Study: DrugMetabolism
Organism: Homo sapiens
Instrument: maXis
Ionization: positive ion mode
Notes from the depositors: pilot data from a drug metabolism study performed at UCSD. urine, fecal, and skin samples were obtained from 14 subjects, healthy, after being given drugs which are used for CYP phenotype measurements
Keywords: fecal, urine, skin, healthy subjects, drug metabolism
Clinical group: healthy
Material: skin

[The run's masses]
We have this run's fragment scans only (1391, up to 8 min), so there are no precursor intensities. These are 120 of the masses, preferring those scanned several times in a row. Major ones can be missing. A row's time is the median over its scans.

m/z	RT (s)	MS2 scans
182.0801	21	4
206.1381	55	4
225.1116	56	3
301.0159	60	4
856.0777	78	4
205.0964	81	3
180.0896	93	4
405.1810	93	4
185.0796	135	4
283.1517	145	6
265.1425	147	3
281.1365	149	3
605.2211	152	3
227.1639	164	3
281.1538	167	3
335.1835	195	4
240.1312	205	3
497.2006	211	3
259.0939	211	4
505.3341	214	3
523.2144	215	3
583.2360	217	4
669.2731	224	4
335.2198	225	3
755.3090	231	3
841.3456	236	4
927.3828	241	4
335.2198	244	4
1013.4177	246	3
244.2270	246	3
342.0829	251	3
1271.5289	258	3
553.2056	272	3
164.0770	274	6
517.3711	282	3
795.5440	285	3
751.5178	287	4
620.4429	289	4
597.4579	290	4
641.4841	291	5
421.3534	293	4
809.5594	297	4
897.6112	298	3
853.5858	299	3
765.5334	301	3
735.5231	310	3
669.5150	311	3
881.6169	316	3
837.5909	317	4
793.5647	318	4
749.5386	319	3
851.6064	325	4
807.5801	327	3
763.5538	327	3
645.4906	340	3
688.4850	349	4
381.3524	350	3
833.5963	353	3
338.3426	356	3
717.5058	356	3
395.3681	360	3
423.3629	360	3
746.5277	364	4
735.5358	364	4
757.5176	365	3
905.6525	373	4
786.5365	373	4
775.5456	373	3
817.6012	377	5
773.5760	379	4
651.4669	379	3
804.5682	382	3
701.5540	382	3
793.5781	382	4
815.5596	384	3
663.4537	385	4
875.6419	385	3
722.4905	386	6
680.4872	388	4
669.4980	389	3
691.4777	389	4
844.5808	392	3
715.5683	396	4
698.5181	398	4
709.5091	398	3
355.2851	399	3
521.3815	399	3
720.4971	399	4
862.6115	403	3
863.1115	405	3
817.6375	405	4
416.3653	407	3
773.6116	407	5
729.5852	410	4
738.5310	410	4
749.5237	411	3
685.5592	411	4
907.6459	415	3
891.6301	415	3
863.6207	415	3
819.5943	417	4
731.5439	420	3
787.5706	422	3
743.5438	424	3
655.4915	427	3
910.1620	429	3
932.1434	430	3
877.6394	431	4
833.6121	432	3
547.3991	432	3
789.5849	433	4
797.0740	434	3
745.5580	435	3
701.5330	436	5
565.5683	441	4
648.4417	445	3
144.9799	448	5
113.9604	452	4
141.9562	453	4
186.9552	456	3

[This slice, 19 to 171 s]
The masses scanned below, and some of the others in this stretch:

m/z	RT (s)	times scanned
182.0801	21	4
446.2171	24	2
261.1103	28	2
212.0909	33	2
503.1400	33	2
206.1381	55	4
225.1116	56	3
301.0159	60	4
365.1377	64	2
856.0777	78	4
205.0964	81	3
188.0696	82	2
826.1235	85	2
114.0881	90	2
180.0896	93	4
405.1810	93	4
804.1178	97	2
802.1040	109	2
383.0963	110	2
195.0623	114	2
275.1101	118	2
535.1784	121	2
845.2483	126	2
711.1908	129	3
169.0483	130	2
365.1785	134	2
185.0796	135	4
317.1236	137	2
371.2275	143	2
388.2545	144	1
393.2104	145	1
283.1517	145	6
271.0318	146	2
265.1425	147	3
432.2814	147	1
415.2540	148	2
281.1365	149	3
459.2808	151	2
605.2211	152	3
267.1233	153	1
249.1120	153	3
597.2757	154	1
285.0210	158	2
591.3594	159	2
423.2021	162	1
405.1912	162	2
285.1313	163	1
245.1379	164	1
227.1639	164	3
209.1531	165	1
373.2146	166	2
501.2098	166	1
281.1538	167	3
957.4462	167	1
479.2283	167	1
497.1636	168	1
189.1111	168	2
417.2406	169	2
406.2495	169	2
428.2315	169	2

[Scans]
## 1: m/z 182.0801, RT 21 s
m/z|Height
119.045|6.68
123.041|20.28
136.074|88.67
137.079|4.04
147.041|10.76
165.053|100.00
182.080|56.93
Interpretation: Neutral formula C9H11NO3 ([M+H]+); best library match Tyrosine, SMILES NC(Cc1ccc(O)cc1)C(=O)O. Isomers are not excluded. Belongs to Organic acids and derivatives > Carboxylic acids and derivatives.
Fragment ions: m/z 136.074 C8H10NO+ loss of CH2O2; m/z 165.053 C9H9O3+ loss of NH3; m/z 182.080 C9H12NO3+ (precursor)

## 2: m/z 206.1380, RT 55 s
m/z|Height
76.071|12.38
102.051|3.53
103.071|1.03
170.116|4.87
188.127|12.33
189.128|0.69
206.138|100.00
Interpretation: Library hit: Dexpanthenol; C9H19NO4; [M+H]+; C(=O)(NCCCO)C(O)C(C)(C)CO. Compound class: Lipids and lipid-like molecules > Fatty Acyls.
Fragment ions: m/z 170.116 C9H16NO2+ loss of 2 H2O; m/z 188.127 C9H18NO3+ loss of H2O; m/z 206.138 C9H20NO4+ (precursor)

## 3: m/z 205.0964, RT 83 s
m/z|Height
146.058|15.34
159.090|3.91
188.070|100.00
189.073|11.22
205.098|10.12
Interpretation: [M+H]+ of Tryptophan (C11H12N2O2); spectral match. OC(=O)C(N)Cc1c[nH]c2ccccc12 Ambiguous: O=C(O)CNCc1c[nH]c2ccccc12 fits too. Class: Indoles and derivatives.
Fragment ions: m/z 146.058 C9H8NO+ loss of C2H5NO; m/z 159.090 C10H11N2+ loss of CH2O2; m/z 188.070 C11H10NO2+ loss of NH3; m/z 205.098 C11H13N2O2+ (precursor)

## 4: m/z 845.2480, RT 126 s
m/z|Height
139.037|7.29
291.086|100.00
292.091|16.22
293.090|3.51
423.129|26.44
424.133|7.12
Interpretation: The ion is C40H45O20+. Likely class: Flavonoids.
Fragment ions: m/z 139.037 C7H7O3+; m/z 291.086 C15H15O6+

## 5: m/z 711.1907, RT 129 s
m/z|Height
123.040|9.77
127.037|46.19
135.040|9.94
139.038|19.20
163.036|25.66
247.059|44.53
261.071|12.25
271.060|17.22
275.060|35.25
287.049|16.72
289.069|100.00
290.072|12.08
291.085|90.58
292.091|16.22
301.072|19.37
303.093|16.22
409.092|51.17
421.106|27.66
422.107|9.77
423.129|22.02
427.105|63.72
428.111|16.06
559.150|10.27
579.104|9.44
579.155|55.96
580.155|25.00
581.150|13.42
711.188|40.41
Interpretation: Likely formula C35H34O16 ([M+H]+, ion C35H35O16+). Likely class: Flavonoids.
Fragment ions: m/z 127.037 C6H7O3+; m/z 139.038 C7H7O3+; m/z 247.059 C13H11O5+; m/z 271.060 C15H11O5+; m/z 275.060 C7H15O11+; m/z 289.069 C15H13O6+; m/z 291.085 C15H15O6+; m/z 303.093 C9H19O11+; m/z 421.106 C27H17O5+; m/z 581.150 C26H29O15+; m/z 711.188 C35H35O16+ (precursor)
Chance of each structure for C35H34O16 [M+H]+: Oc1cc(O)c2c(c1)OC(c1ccc(O)c(O)c1)C(OC1OCC(O)C(O)C1O)C2c1c(O)cc(O)c2c1OC(c1ccc(O)c(O)c1)C(O)C2 (in silico) (0.09); Oc1cc(O)c2c(c1)OC(c1ccc(O)c(O)c1)C(O)C2c1c(OC2OCC(O)C(O)C2O)cc(O)c2c1OC(c1ccc(O)c(O)c1)C(O)C2 (0.07); something else (0.84)

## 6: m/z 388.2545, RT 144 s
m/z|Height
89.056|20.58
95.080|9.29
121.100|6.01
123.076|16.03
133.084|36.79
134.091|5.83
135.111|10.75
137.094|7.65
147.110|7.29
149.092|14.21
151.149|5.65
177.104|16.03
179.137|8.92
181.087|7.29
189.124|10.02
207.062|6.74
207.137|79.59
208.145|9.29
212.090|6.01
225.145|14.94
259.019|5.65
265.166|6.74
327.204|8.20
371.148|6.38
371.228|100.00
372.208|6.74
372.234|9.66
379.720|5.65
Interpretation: Likely Octaethylene glycol, OCCOCCOCCOCCOCCOCCOCCOCCO (C16H34O9, [M+NH4]+). Likely class: Organooxygen compounds. A better scan would help confirm this.
Fragment ions: m/z 121.100 C9H13+; m/z 137.094 C9H13O+; m/z 151.149 C11H19+; m/z 181.087 C10H13O3+; m/z 207.137 C13H19O2+; m/z 212.090 C10H14NO4+; m/z 225.145 C13H21O3+; m/z 371.228 C16H35O9+ loss of NH3
Chance of each structure for C16H34O9 [M+NH4]+: Octaethylene glycol, OCCOCCOCCOCCOCCOCCOCCOCCO (0.85); something else (0.15)

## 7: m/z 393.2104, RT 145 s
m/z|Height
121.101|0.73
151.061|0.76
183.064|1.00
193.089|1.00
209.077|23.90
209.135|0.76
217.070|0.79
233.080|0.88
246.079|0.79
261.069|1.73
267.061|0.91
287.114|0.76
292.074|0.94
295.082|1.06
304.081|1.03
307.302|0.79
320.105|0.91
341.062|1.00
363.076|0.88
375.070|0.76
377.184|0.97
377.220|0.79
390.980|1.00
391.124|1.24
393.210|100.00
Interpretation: Elutes with scan 6, and together they fit one molecule, C16H34O9, as [M+NH4]+ there and [M+Na]+ here. So this ion is probably C16H34NaO9+.

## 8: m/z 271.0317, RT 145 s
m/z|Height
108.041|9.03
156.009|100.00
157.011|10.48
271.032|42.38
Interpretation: Putatively sulfamethizole (C9H10N4O2S2, [M+H]+): Cc1nnc(NS(=O)(=O)c2ccc(N)cc2)s1. (Benzenoids / Benzene and substituted derivatives)

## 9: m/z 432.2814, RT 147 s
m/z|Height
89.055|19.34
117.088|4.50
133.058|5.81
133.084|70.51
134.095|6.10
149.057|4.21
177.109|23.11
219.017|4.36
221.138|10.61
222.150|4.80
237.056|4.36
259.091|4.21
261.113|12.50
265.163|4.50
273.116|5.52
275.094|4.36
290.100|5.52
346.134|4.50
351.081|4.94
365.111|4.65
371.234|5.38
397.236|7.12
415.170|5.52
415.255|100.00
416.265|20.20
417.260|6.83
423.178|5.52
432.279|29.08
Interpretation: The ion is C18H42NO10+. Another ion of the same compound would help confirm this.
Fragment ions: m/z 149.057 C9H9O2+; m/z 221.138 C10H21O5+; m/z 222.150 C13H20NO2+; m/z 273.116 C9H21O9+; m/z 275.094 C8H19O10+; m/z 415.255 C18H39O10+ loss of NH3; m/z 432.279 C18H42NO10+ (precursor)

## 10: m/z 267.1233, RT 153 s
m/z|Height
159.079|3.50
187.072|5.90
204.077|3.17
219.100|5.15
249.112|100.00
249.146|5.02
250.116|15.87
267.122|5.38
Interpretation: Likely formula C14H18O5 ([M+H]+, ion C14H19O5+).
Fragment ions: m/z 219.100 C13H15O3+ loss of CH4O2; m/z 249.112 C14H17O4+ loss of H2O; m/z 267.122 C14H19O5+ (precursor)

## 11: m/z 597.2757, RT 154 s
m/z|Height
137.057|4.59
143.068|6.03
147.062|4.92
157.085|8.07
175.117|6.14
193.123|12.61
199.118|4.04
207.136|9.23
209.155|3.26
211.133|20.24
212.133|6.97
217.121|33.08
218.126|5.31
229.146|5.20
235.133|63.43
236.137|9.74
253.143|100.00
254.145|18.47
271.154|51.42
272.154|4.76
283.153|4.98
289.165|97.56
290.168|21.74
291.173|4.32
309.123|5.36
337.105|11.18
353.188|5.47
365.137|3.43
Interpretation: Likely formula C26H44O15 ([M+H]+, ion C26H45O15+). Likely class: Fatty Acyls.
Fragment ions: m/z 143.068 C7H11O3+; m/z 157.085 C8H13O3+; m/z 193.123 C12H17O2+; m/z 207.136 C13H19O2+; m/z 211.133 C12H19O3+; m/z 217.121 C14H17O2+; m/z 235.133 C14H19O3+; m/z 253.143 C14H21O4+; m/z 271.154 C14H23O5+; m/z 283.153 C15H23O5+; m/z 289.165 C14H25O6+

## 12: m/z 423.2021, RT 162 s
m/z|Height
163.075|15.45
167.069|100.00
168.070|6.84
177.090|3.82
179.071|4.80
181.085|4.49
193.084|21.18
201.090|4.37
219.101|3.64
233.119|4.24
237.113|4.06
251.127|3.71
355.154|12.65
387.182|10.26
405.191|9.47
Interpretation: [M+H]+ of C22H30O8; best candidate, uncertain: 5,5'-Dimethoxysecoisolariciresinol, COc1cc(CC(CO)C(CO)Cc2cc(OC)c(O)c(OC)c2)cc(OC)c1O. Likely class: Dibenzylbutane lignans.
Fragment ions: m/z 163.075 C10H11O2+; m/z 167.069 C9H11O3+; m/z 179.071 C10H11O3+; m/z 181.085 C10H13O3+; m/z 193.084 C11H13O3+; m/z 201.090 C13H13O2+; m/z 233.119 C14H17O3+; m/z 237.113 C13H17O4+; m/z 355.154 C21H23O5+; m/z 387.182 C22H27O6+ loss of 2 H2O; m/z 405.191 C22H29O7+ loss of H2O
Chance of each structure for C22H30O8 [M+H]+: 5,5'-Dimethoxysecoisolariciresinol, COc1cc(CC(CO)C(CO)Cc2cc(OC)c(O)c(OC)c2)cc(OC)c1O (0.58); something else (0.42)

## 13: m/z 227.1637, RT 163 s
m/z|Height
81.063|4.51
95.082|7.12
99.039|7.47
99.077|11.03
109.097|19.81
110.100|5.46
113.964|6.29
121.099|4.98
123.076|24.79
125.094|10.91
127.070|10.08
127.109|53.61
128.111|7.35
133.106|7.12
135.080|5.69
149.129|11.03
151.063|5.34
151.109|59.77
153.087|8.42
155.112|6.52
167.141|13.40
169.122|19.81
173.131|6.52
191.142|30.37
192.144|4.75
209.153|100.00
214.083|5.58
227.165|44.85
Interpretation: Likely formula C13H22O3 ([M+H]+, ion C13H23O3+).

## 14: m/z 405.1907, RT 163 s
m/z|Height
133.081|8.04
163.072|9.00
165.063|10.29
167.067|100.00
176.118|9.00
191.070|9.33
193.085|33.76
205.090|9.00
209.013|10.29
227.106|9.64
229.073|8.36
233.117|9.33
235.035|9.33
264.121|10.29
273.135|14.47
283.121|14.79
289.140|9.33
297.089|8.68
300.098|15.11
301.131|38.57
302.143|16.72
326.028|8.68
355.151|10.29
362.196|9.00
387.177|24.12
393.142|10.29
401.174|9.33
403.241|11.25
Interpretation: Appears at about the same time as scan 12, and the two masses fit one molecule, C22H30O8, as [M+H]+ there and [M+H-H2O]+ here. So this ion is probably C22H29O7+.

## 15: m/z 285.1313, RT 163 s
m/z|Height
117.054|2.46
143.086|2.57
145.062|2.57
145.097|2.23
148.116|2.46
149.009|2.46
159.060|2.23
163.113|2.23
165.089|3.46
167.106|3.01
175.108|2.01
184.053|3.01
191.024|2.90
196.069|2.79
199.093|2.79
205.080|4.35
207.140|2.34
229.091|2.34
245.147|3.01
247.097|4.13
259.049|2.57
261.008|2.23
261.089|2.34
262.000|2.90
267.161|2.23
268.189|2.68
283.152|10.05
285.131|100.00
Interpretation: The ion is C12H22NaO6+. Another ion of the same compound would help confirm this.

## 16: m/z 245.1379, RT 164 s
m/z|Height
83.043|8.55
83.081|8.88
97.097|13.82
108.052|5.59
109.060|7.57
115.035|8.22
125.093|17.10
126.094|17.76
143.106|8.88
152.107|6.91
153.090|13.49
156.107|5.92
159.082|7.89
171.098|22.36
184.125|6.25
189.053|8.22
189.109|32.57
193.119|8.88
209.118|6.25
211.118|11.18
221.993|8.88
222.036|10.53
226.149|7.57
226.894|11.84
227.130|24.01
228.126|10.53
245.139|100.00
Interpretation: Ion formula probably C12H21O5+. Much of the strong signal is not assigned to this ion.

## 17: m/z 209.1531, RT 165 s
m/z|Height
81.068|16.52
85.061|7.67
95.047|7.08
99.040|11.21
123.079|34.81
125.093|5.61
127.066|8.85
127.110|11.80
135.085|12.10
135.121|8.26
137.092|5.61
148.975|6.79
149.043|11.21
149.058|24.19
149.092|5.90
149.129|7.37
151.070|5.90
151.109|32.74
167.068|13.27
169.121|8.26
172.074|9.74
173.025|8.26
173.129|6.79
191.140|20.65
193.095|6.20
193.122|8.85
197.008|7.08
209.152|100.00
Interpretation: Appears at about the same time as scan 13, and the two masses fit one molecule, C13H22O3, as [M+H]+ there and [M+H-H2O]+ here. That would make the ion C13H21O2+.

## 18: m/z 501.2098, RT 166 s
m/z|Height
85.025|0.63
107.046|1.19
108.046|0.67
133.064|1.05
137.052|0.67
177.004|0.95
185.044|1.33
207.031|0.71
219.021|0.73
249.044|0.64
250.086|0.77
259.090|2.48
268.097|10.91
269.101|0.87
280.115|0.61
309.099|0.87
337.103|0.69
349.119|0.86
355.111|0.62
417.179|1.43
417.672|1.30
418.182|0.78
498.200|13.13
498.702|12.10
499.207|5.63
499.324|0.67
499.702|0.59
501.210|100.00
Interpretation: The ion is C25H34NaO9+. Another ion of the same compound would help confirm this.

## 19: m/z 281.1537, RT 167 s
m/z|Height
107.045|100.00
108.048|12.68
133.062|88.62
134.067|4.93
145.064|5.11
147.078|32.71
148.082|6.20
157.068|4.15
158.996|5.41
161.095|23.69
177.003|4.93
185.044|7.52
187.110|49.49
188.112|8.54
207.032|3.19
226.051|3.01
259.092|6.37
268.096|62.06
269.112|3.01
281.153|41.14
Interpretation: Ion formula probably C19H21O2+. Much of the strong signal is not assigned to this ion.

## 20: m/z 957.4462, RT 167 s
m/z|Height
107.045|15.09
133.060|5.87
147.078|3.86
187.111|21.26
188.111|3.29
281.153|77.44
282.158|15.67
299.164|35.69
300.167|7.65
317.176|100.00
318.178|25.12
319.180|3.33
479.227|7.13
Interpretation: The ion is C50H69O18+.
Fragment ions: m/z 187.111 C13H15O+; m/z 281.153 C19H21O2+; m/z 299.164 C19H23O3+; m/z 317.176 C19H25O4+

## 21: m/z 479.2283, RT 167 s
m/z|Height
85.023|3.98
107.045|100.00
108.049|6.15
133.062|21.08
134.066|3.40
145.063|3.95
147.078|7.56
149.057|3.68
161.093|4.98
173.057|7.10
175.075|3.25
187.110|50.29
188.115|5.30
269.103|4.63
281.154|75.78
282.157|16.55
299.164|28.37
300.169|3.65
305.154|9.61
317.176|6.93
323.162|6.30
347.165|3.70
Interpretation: The ion is C25H35O9+. Likely class: Diarylheptanoids.
Fragment ions: m/z 187.110 C13H15O+; m/z 269.103 C13H17O6+; m/z 281.154 C19H21O2+; m/z 299.164 C19H23O3+; m/z 317.176 C19H25O4+

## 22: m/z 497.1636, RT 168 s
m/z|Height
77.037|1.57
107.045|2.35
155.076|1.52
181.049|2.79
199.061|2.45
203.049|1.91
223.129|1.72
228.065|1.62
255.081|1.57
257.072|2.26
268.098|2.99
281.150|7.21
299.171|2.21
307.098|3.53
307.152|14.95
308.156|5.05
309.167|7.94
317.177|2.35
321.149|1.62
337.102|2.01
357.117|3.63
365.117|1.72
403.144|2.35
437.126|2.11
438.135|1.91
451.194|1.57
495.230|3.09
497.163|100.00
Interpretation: [M+H]+ of C23H28O12; a weak lead is COc1cc(C(=O)OCC2OC(Oc3cc(OC)c(OC)c(OC)c3)C(O)C(O)C2O)ccc1O or something close to it. A better scan would help confirm this.
Fragment ions: m/z 77.037 C6H5+; m/z 181.049 C9H9O4+; m/z 199.061 C9H11O5+; m/z 255.081 C19H11O+; m/z 281.150 C19H21O2+; m/z 307.098 C12H19O9+; m/z 307.152 C17H23O5+; m/z 309.167 C17H25O5+; m/z 321.149 C21H21O3+; m/z 357.117 C16H21O9+; m/z 497.163 C23H29O12+ (precursor)
Chance of each structure for C23H28O12 [M+H]+: COc1cc(C(=O)OCC2OC(Oc3cc(OC)c(OC)c(OC)c3)C(O)C(O)C2O)ccc1O (0.28); something else (0.72)

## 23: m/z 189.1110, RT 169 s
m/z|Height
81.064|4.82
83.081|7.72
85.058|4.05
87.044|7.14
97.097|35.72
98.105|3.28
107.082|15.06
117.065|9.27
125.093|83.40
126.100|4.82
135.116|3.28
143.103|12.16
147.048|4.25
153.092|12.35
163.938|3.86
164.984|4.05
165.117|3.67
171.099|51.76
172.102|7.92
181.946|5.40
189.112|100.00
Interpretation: The ion is C9H17O4+. A better scan would help confirm this.

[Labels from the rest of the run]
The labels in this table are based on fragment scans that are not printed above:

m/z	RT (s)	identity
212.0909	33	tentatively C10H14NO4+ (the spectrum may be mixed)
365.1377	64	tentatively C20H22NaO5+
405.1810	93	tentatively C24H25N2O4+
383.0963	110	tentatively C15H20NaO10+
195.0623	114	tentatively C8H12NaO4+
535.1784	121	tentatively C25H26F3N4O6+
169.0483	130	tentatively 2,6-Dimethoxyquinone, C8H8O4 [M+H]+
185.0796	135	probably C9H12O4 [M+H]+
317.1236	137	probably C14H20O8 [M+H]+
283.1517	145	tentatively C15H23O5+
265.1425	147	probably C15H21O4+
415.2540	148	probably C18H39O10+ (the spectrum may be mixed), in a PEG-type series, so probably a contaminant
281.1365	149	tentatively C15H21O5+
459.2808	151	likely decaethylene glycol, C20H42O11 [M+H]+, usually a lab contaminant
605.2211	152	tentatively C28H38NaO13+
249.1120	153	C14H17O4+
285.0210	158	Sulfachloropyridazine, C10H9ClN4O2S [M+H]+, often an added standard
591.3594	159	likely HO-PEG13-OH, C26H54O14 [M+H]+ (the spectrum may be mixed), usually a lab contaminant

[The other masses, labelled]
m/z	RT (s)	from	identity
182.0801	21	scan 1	putatively Tyrosine, C9H11NO3 [M+H]+
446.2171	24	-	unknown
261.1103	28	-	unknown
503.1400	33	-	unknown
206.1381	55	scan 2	putatively Dexpanthenol, C9H19NO4 [M+H]+
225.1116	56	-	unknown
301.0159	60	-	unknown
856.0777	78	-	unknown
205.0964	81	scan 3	putatively Tryptophan or an isomer, C11H12N2O2 [M+H]+
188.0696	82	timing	probably [M+H-NH3]+ of the molecule that gives 205.0964 (putatively Tryptophan or an isomer)
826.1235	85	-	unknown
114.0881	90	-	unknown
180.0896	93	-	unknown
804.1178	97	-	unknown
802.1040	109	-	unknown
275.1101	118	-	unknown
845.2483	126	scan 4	C40H45O20+
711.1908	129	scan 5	probably C35H34O16 [M+H]+
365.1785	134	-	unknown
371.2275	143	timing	probably [M+H]+ of the molecule that gives 388.2545 (likely Octaethylene glycol), usually a lab contaminant
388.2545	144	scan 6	likely Octaethylene glycol, C16H34O9 [M+NH4]+, usually a lab contaminant
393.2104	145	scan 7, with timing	probably [M+Na]+ of the molecule that gives 388.2545 (likely Octaethylene glycol), usually a lab contaminant
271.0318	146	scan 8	putatively sulfamethizole, C9H10N4O2S2 [M+H]+, often an added standard
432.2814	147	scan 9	probably C18H42NO10+
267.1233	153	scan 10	probably C14H18O5 [M+H]+
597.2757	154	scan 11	probably C26H44O15 [M+H]+
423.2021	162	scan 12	tentatively 5,5'-Dimethoxysecoisolariciresinol, C22H30O8 [M+H]+
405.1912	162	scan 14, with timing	probably [M+H-H2O]+ of the molecule that gives 423.2021 (tentatively 5,5'-Dimethoxysecoisolariciresinol)
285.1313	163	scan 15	probably C12H22NaO6+
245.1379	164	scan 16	tentatively C12H21O5+ (the spectrum may be mixed)
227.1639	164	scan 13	probably C13H22O3 [M+H]+
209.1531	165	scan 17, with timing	probably [M+H-H2O]+ of the molecule that gives 227.1639 (C13H22O3)
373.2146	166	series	probably a PEG-type polymer or detergent, one of a series 44.026 Da apart in neutral mass
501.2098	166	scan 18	probably C25H34NaO9+
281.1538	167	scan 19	tentatively C19H21O2+ (the spectrum may be mixed)
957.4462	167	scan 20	C50H69O18+
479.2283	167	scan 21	C25H35O9+
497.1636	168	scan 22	tentatively COc1cc(C(=O)OCC2OC(Oc3cc(OC)c(OC)c(OC)c3)C(O)C(O)C2O)ccc1O or an isomer, C23H28O12 [M+H]+
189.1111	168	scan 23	probably C9H17O4+
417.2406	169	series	probably a PEG-type polymer or detergent, one of a series 44.026 Da apart in neutral mass
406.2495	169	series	probably a PEG-type polymer or detergent, one of a series 44.026 Da apart in neutral mass
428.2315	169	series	probably a PEG-type polymer or detergent, one of a series 44.026 Da apart in neutral mass

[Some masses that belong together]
- At 81 s, 2 masses probably come from one molecule, putatively Tryptophan or an isomer (C11H12N2O2): 205.0964 [M+H]+ and 188.0696 [M+H-NH3]+.
- At 144 s, 3 masses probably come from one molecule, likely Octaethylene glycol (C16H34O9), usually a lab contaminant: 388.2545 [M+NH4]+, 371.2275 [M+H]+ and 393.2104 [M+Na]+.
- At 162 s, 2 masses probably come from one molecule, tentatively 5,5'-Dimethoxysecoisolariciresinol (C22H30O8): 423.2021 [M+H]+ and 405.1912 [M+H-H2O]+.
- At 164 s, 2 masses probably come from one molecule, C13H22O3: 227.1639 [M+H]+ and 209.1531 [M+H-H2O]+.